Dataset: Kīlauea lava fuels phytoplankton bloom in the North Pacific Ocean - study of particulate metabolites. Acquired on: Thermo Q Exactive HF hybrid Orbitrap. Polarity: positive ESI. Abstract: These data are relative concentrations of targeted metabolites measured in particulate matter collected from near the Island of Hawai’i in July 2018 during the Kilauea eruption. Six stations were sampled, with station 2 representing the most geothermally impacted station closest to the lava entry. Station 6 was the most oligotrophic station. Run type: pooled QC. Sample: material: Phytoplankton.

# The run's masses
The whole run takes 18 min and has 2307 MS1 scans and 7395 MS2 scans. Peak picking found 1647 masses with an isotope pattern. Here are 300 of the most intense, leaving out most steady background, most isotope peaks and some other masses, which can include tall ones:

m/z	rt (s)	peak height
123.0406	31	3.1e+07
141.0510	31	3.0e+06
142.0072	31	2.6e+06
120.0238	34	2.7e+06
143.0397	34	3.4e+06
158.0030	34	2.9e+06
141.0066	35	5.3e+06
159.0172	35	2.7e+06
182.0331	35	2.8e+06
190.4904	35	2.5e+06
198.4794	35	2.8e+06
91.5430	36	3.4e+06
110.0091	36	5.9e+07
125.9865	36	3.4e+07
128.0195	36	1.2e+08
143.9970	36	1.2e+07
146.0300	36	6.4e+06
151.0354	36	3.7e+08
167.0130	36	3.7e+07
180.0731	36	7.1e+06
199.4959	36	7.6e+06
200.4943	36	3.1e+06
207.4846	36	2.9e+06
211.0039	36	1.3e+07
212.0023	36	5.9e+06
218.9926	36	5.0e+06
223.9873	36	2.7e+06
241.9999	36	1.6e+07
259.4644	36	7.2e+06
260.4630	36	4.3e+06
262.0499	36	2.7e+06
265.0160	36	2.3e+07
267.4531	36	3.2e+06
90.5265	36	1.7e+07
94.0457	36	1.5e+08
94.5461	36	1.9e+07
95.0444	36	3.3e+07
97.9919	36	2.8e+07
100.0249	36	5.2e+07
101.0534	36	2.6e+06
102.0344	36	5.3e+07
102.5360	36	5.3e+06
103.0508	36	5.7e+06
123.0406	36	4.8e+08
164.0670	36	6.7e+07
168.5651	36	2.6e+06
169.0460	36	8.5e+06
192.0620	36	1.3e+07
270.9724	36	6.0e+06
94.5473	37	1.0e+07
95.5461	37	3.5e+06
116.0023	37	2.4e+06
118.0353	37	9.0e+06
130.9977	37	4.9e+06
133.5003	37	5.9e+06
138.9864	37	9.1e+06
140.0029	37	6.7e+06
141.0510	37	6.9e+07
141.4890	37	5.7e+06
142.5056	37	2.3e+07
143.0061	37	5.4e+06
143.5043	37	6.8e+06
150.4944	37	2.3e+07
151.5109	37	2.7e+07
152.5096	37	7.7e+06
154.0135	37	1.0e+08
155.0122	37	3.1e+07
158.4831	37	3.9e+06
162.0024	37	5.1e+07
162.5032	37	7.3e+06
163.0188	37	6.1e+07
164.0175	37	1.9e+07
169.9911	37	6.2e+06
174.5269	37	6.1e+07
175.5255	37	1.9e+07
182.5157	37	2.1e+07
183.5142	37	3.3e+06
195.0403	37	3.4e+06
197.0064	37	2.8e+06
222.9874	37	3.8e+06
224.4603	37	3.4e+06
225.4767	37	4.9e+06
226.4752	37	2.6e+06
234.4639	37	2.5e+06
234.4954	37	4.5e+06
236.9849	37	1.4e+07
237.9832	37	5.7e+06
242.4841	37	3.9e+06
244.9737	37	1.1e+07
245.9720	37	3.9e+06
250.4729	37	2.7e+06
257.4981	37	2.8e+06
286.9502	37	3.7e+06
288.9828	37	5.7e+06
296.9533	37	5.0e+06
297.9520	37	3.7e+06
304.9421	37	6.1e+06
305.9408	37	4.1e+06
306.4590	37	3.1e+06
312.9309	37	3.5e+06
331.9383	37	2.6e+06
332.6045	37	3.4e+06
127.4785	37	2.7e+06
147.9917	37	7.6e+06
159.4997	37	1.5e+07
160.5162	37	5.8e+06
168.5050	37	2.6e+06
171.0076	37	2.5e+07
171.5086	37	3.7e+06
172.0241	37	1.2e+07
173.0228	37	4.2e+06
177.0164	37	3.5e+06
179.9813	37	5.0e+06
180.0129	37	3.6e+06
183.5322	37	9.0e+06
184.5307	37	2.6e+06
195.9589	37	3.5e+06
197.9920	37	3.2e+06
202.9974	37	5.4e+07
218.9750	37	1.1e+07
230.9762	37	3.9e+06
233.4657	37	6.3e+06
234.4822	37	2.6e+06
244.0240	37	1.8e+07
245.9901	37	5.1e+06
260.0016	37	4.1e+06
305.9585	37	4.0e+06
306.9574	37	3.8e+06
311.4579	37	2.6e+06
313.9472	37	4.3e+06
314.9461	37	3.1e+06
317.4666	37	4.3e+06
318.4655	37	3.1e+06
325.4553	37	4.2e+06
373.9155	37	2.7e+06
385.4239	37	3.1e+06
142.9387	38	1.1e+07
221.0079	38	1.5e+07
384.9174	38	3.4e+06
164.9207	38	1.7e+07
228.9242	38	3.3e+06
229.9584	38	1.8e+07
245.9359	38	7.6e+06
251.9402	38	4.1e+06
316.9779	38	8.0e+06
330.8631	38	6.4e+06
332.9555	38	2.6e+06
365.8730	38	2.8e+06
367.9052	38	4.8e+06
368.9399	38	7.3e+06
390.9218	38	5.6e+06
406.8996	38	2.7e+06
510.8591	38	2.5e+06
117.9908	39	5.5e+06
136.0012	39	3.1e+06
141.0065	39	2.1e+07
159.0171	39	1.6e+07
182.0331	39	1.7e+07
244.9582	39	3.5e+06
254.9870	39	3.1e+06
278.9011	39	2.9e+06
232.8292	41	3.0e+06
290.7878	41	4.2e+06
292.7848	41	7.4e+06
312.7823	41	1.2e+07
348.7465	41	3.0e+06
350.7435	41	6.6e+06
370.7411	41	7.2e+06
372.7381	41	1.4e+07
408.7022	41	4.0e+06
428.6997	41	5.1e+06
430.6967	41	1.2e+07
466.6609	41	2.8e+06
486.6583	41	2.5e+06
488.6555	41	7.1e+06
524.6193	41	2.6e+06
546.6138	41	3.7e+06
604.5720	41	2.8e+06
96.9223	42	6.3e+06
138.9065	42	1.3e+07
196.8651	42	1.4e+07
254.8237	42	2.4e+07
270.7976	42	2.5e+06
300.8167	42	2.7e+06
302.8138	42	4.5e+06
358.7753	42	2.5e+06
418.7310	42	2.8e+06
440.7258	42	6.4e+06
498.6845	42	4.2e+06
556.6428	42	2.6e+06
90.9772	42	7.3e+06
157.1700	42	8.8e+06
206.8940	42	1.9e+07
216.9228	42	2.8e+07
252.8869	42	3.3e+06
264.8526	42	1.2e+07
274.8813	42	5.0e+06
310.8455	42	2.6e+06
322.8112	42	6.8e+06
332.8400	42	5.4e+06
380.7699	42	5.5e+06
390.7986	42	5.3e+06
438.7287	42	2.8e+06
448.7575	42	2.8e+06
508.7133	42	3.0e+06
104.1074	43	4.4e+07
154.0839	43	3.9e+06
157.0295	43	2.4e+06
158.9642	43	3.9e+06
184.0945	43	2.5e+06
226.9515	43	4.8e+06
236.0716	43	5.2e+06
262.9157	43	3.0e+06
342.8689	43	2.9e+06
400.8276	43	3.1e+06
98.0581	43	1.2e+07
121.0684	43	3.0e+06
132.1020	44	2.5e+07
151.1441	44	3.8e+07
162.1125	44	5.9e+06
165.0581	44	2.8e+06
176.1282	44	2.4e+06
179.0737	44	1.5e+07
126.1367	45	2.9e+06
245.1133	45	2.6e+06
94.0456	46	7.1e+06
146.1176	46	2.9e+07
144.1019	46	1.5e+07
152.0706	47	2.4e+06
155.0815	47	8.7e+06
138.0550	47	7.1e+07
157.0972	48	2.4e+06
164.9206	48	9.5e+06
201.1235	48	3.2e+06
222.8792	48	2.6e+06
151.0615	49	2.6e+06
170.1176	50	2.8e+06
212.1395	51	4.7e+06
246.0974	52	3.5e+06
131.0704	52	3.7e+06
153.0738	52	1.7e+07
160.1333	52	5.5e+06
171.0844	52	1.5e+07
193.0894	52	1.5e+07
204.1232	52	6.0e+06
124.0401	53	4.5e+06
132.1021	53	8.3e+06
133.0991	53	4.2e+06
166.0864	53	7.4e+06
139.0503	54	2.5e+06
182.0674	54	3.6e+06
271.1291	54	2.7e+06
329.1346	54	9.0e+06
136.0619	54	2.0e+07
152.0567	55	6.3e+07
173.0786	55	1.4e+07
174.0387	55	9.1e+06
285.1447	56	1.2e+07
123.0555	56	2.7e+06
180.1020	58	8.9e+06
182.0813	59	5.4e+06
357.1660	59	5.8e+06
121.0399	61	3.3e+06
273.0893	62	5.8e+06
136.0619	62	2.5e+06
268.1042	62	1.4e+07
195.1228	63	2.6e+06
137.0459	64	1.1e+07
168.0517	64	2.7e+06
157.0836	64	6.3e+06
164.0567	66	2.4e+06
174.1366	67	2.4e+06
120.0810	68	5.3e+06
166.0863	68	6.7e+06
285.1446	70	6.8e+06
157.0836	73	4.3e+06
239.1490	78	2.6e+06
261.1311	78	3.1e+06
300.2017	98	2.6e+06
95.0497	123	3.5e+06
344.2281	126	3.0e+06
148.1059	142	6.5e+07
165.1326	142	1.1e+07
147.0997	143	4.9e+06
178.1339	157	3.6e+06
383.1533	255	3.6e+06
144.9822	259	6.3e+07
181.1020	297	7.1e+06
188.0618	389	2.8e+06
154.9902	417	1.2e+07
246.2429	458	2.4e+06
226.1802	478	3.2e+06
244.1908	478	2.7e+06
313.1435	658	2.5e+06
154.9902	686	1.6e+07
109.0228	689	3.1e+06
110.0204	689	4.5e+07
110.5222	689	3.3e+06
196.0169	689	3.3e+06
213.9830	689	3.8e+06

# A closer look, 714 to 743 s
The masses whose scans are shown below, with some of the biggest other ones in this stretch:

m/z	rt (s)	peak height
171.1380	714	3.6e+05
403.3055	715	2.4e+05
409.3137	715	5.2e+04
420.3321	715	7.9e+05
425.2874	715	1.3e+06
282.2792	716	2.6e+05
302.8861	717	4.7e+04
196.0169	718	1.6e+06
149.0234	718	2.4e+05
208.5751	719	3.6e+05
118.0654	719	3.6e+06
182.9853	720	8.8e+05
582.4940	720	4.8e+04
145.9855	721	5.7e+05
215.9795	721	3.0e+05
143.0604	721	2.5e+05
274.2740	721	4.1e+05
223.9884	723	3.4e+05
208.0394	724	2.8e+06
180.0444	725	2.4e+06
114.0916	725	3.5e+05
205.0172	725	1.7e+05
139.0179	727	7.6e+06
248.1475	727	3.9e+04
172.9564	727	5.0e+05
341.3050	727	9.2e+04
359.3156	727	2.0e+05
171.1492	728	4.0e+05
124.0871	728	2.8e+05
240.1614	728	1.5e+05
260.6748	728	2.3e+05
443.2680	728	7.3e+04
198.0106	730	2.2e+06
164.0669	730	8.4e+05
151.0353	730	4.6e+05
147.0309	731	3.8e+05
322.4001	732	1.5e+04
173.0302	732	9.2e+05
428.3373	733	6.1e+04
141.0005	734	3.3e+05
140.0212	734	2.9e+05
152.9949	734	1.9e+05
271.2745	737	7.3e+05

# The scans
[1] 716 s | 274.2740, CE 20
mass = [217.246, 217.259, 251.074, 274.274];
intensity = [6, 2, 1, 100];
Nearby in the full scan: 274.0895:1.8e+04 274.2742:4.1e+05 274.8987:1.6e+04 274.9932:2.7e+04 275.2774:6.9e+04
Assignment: Ion formula probably C16H36NO2+.

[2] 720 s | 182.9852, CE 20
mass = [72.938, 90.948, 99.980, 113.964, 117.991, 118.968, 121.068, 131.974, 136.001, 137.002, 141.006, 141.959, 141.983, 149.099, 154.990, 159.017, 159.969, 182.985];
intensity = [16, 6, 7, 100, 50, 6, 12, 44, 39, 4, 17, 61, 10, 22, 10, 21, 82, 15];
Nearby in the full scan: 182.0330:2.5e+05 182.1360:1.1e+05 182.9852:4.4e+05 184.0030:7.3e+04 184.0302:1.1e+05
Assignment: Reads as inorganic or metal-containing ion. This scan alone may not settle the call.

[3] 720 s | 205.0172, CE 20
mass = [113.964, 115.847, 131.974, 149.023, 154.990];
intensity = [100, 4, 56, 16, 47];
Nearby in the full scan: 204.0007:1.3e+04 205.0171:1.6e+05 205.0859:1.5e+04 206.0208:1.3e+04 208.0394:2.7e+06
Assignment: Reads as inorganic or metal-containing ion.

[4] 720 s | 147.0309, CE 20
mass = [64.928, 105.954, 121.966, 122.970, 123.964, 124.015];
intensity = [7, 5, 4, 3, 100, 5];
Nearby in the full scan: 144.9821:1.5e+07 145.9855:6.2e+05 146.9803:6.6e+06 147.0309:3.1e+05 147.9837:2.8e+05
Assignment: Reads as inorganic or metal-containing ion. The spectrum may be mixed.

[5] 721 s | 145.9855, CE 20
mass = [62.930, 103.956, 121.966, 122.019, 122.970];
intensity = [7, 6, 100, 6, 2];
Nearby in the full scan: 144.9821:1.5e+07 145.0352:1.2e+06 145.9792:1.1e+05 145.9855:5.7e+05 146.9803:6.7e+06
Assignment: Reads as inorganic or metal-containing ion.

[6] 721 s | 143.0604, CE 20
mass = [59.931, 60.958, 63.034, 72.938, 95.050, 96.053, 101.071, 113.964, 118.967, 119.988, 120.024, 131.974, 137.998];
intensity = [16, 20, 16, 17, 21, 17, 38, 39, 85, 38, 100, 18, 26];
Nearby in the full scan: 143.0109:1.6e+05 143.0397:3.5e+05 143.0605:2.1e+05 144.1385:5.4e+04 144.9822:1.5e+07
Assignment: Unknown. The spectrum may be mixed.

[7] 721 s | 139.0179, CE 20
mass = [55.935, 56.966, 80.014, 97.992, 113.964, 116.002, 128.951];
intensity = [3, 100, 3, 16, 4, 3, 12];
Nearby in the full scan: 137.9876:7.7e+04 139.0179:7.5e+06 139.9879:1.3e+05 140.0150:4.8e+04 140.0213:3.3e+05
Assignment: Reads as inorganic or metal-containing ion.

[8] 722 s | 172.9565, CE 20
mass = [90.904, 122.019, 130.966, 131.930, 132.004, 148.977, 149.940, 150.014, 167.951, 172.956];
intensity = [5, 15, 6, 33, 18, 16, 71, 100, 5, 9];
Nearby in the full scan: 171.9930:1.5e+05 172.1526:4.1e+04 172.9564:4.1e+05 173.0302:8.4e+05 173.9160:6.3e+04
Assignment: Reads as inorganic or metal-containing ion. This scan alone may not settle the call. The spectrum may be mixed.

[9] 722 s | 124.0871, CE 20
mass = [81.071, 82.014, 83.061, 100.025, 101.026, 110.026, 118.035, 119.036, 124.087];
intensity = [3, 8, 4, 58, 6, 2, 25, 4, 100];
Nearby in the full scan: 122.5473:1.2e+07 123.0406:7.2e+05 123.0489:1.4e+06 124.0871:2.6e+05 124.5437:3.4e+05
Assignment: Composition C6H10N3+; not identified further. The spectrum may be mixed.

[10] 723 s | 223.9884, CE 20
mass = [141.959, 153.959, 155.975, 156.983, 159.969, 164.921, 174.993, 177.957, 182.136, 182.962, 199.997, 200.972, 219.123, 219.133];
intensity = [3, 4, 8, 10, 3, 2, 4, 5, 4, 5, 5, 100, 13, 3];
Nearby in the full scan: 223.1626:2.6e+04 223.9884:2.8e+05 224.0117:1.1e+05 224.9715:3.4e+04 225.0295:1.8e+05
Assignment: Reads as inorganic or metal-containing ion.

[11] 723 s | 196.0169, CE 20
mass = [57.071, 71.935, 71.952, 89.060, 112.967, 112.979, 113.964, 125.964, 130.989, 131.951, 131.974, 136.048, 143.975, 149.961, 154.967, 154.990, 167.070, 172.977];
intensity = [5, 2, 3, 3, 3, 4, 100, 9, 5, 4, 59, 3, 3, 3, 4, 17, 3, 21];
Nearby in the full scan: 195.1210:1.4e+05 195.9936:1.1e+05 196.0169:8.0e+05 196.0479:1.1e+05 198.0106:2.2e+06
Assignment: Reads as inorganic or metal-containing ion.

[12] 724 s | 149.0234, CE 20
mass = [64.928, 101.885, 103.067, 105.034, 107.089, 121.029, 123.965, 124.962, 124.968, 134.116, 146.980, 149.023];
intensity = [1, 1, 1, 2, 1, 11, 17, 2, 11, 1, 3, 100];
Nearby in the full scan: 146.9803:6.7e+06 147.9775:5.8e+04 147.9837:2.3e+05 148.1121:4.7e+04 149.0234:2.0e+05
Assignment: Ion formula probably C8H5O3+.

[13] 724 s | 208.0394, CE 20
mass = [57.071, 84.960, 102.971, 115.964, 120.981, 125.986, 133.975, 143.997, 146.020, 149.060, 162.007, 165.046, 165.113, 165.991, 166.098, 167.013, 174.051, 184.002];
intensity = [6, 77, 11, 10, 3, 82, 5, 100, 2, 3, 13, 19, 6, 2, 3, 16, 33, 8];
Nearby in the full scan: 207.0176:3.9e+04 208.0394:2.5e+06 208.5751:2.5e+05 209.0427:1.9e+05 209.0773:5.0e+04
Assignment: Probably not a sample metabolite as such: calcium adduct ion, CaC7H10N3O2+. This scan alone may not settle the call.

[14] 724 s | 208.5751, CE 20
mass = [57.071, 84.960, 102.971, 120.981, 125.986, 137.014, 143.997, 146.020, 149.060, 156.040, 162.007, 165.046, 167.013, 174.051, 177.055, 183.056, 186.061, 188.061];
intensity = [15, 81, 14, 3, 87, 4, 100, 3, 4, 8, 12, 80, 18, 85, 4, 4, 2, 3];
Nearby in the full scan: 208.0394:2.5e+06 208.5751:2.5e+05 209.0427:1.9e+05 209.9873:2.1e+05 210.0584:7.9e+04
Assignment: Reads as inorganic or metal-containing ion. This scan alone may not settle the call. The spectrum may be mixed.

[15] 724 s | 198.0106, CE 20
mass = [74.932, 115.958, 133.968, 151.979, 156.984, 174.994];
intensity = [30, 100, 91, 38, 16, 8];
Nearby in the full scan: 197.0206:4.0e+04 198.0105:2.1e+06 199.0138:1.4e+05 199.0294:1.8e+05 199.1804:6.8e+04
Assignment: Reads as inorganic or metal-containing ion.

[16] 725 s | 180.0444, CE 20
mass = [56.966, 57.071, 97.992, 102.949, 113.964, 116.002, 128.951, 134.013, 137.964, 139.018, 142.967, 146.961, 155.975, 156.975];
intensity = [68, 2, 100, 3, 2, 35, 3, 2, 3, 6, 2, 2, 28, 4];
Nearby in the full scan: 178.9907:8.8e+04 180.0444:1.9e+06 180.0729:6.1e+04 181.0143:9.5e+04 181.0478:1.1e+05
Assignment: Probably not a sample metabolite as such: calcium adduct ion, CaC6H10N3O+. This scan alone may not settle the call.

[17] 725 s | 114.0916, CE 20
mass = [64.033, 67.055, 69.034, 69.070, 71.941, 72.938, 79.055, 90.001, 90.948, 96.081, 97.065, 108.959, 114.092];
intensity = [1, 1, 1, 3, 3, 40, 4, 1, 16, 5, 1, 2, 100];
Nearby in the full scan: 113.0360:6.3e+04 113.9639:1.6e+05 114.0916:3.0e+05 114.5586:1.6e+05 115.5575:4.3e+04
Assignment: C6H12NO+; most likely C6H11NO as [M+H]+. No structure assigned. The spectrum may be mixed.

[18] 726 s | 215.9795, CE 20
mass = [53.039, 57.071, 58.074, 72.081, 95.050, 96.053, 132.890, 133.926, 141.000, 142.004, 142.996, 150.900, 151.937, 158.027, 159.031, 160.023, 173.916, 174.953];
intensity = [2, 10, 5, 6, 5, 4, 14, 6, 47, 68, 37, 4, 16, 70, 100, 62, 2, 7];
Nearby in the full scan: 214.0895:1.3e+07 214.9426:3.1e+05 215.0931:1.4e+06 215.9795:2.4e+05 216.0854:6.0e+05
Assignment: Not annotated. The spectrum may be mixed.

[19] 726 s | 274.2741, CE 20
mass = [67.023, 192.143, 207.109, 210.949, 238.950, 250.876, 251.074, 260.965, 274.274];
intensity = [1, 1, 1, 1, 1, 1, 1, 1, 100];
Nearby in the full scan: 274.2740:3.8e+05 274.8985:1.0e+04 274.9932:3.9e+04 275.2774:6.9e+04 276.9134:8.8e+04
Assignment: Ion formula probably C16H36NO2+.

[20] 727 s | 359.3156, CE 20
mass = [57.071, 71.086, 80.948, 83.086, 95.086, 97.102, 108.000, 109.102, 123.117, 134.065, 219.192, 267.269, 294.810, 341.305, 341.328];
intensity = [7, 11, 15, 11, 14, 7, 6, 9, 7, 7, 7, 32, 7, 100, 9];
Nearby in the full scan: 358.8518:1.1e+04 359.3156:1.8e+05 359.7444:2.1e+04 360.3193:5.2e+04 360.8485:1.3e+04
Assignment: Likely the lipid MG 18:0 (C21H42O4, [M+H]+).
Assigned peaks: 341.305 C21H41O3+ loss of H2O; 267.269 C18H35O+ loss of C3H8O3; 123.117 C9H15+; 109.102 C8H13+; 97.102 C7H13+; 95.086 C7H11+; 83.086 C6H11+; 71.086 C5H11+; 57.071 C4H9+

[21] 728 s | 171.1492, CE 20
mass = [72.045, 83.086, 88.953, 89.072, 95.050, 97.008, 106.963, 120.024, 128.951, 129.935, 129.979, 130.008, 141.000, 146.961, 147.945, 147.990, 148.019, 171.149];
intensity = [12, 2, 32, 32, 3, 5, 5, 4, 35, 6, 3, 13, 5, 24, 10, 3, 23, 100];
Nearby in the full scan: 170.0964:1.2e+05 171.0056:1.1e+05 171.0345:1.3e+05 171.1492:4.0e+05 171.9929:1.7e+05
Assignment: C9H19N2O+; most likely C9H18N2O as [M+H]+. No structure assigned.

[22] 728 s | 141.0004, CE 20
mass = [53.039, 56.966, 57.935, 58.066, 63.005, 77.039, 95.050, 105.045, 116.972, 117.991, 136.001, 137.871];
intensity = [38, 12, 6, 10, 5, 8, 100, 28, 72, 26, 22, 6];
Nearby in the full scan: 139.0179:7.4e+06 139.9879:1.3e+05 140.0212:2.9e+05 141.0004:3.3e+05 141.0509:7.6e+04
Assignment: Composition C6H5O2S+; not identified further. Some main peaks are unassigned, so the spectrum may be mixed.

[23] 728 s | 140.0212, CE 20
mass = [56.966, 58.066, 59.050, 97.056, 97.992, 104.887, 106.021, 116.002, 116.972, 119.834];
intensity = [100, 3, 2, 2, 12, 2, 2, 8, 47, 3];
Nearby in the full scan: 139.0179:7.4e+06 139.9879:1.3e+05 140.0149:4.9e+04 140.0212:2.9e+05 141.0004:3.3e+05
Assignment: Reads as inorganic or metal-containing ion.

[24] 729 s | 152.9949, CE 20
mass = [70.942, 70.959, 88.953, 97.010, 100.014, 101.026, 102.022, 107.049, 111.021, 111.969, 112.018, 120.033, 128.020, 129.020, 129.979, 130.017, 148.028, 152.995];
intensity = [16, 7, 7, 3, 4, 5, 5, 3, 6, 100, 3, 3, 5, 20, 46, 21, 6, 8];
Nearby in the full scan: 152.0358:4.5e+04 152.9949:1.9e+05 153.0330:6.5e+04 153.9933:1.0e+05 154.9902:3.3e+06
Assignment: Reads as inorganic or metal-containing ion. This scan alone may not settle the call.

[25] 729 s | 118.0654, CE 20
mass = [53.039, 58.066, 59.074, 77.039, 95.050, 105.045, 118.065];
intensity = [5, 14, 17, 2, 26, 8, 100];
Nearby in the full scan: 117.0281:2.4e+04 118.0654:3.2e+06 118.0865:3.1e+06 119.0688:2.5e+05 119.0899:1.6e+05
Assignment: Composition C8H8N+; not identified further.

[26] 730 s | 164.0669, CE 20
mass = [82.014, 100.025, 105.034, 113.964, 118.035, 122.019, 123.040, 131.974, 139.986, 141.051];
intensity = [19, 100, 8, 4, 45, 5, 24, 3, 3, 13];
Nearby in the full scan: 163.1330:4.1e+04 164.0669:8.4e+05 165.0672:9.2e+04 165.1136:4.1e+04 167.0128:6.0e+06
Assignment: Probably not a sample metabolite as such: magnesium adduct ion, MgC6H10N3O+.

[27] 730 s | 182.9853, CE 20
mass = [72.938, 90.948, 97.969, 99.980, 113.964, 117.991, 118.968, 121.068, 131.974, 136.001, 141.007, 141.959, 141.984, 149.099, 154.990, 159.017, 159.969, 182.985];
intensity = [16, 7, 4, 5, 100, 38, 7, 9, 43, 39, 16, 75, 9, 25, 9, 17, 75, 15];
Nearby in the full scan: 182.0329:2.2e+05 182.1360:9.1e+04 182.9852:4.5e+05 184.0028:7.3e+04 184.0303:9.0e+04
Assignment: Reads as inorganic or metal-containing ion. This scan alone may not settle the call.

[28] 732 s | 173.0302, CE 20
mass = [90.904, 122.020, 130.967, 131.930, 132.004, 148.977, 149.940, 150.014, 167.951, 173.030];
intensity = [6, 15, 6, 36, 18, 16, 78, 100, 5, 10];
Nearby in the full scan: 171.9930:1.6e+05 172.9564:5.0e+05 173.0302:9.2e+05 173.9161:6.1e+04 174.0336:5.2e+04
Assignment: Reads as inorganic or metal-containing ion. This scan alone may not settle the call.

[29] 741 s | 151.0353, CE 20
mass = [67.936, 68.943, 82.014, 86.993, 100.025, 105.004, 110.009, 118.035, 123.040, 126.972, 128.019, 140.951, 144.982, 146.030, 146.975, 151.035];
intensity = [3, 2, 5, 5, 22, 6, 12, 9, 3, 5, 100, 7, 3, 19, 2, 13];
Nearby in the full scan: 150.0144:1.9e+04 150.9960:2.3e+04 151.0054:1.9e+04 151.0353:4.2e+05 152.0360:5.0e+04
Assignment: Probably not a sample metabolite as such: magnesium adduct ion, MgC5H7N2O2+.

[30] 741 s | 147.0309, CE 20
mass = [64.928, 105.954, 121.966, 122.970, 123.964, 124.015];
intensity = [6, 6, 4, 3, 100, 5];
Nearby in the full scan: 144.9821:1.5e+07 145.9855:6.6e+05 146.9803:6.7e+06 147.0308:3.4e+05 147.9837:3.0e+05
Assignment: Reads as inorganic or metal-containing ion. The spectrum may be mixed.

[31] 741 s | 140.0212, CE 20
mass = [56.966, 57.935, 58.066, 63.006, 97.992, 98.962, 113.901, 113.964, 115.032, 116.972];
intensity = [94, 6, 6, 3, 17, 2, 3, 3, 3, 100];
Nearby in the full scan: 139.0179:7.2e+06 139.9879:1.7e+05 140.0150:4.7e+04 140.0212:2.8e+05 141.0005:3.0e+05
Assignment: Reads as inorganic or metal-containing ion.

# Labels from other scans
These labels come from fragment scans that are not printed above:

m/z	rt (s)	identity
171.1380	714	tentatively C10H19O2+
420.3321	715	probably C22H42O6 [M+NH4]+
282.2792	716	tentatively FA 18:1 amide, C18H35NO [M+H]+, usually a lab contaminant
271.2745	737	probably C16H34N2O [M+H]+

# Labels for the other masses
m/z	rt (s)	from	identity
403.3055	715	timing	probably [M+H]+ of the molecule that gives 420.3321 (C22H42O6)
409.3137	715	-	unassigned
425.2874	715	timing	probably [M+Na]+ of the molecule that gives 420.3321 (C22H42O6)
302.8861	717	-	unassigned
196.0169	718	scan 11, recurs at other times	probably an inorganic or metal-containing ion (perhaps background, or a peak's tail)
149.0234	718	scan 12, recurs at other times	tentatively C8H5O3+ (perhaps background, or a peak's tail)
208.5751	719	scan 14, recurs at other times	probably an inorganic or metal-containing ion (perhaps background, or a peak's tail)
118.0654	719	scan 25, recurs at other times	probably C8H8N+ (perhaps background, or a peak's tail)
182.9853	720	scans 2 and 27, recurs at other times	probably an inorganic or metal-containing ion (perhaps background, or a peak's tail)
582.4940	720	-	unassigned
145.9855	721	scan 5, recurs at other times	probably an inorganic or metal-containing ion (perhaps background, or a peak's tail)
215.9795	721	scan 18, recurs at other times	unassigned (perhaps background, or a peak's tail)
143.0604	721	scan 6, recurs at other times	unassigned (perhaps background, or a peak's tail)
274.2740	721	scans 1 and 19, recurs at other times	tentatively C16H36NO2+ (perhaps background, or a peak's tail)
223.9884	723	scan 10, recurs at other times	probably an inorganic or metal-containing ion (perhaps background, or a peak's tail)
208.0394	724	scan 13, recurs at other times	probably a calcium adduct ion (perhaps background, or a peak's tail)
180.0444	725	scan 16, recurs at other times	probably a calcium adduct ion (perhaps background, or a peak's tail)
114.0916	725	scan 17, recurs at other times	probably C6H11NO [M+H]+ (the spectrum may be mixed) (perhaps background, or a peak's tail)
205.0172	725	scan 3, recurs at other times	probably an inorganic or metal-containing ion (perhaps background, or a peak's tail)
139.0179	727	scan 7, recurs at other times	probably an inorganic or metal-containing ion (perhaps background, or a peak's tail)
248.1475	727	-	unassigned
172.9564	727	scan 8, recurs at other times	probably an inorganic or metal-containing ion (perhaps background, or a peak's tail)
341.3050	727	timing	probably [M+H-H2O]+ of the molecule that gives 359.3156 (likely MG 18:0)
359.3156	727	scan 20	likely MG 18:0, C21H42O4 [M+H]+
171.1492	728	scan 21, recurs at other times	probably C9H18N2O [M+H]+ (perhaps background, or a peak's tail)
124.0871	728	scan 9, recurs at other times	probably C6H10N3+ (the spectrum may be mixed) (perhaps background, or a peak's tail)
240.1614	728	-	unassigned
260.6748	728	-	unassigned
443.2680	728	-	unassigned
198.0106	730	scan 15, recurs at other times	probably an inorganic or metal-containing ion (perhaps background, or a peak's tail)
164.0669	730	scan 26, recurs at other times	probably a magnesium adduct ion (perhaps background, or a peak's tail)
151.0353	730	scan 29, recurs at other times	probably a magnesium adduct ion (perhaps background, or a peak's tail)
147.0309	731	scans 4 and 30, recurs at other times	probably an inorganic or metal-containing ion (perhaps background, or a peak's tail)
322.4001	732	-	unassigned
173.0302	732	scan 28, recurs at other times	probably an inorganic or metal-containing ion (perhaps background, or a peak's tail)
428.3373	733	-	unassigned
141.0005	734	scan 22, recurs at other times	probably C6H5O2S+ (the spectrum may be mixed) (perhaps background, or a peak's tail)
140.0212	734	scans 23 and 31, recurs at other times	probably an inorganic or metal-containing ion (perhaps background, or a peak's tail)
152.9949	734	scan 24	probably an inorganic or metal-containing ion

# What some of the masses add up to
- At 715 s, 3 masses probably come from one molecule, C22H42O6: 420.3321 [M+NH4]+, 403.3055 [M+H]+ and 425.2874 [M+Na]+.
- At 727 s, 2 masses probably come from one molecule, likely MG 18:0 (C21H42O4): 359.3156 [M+H]+ and 341.3050 [M+H-H2O]+.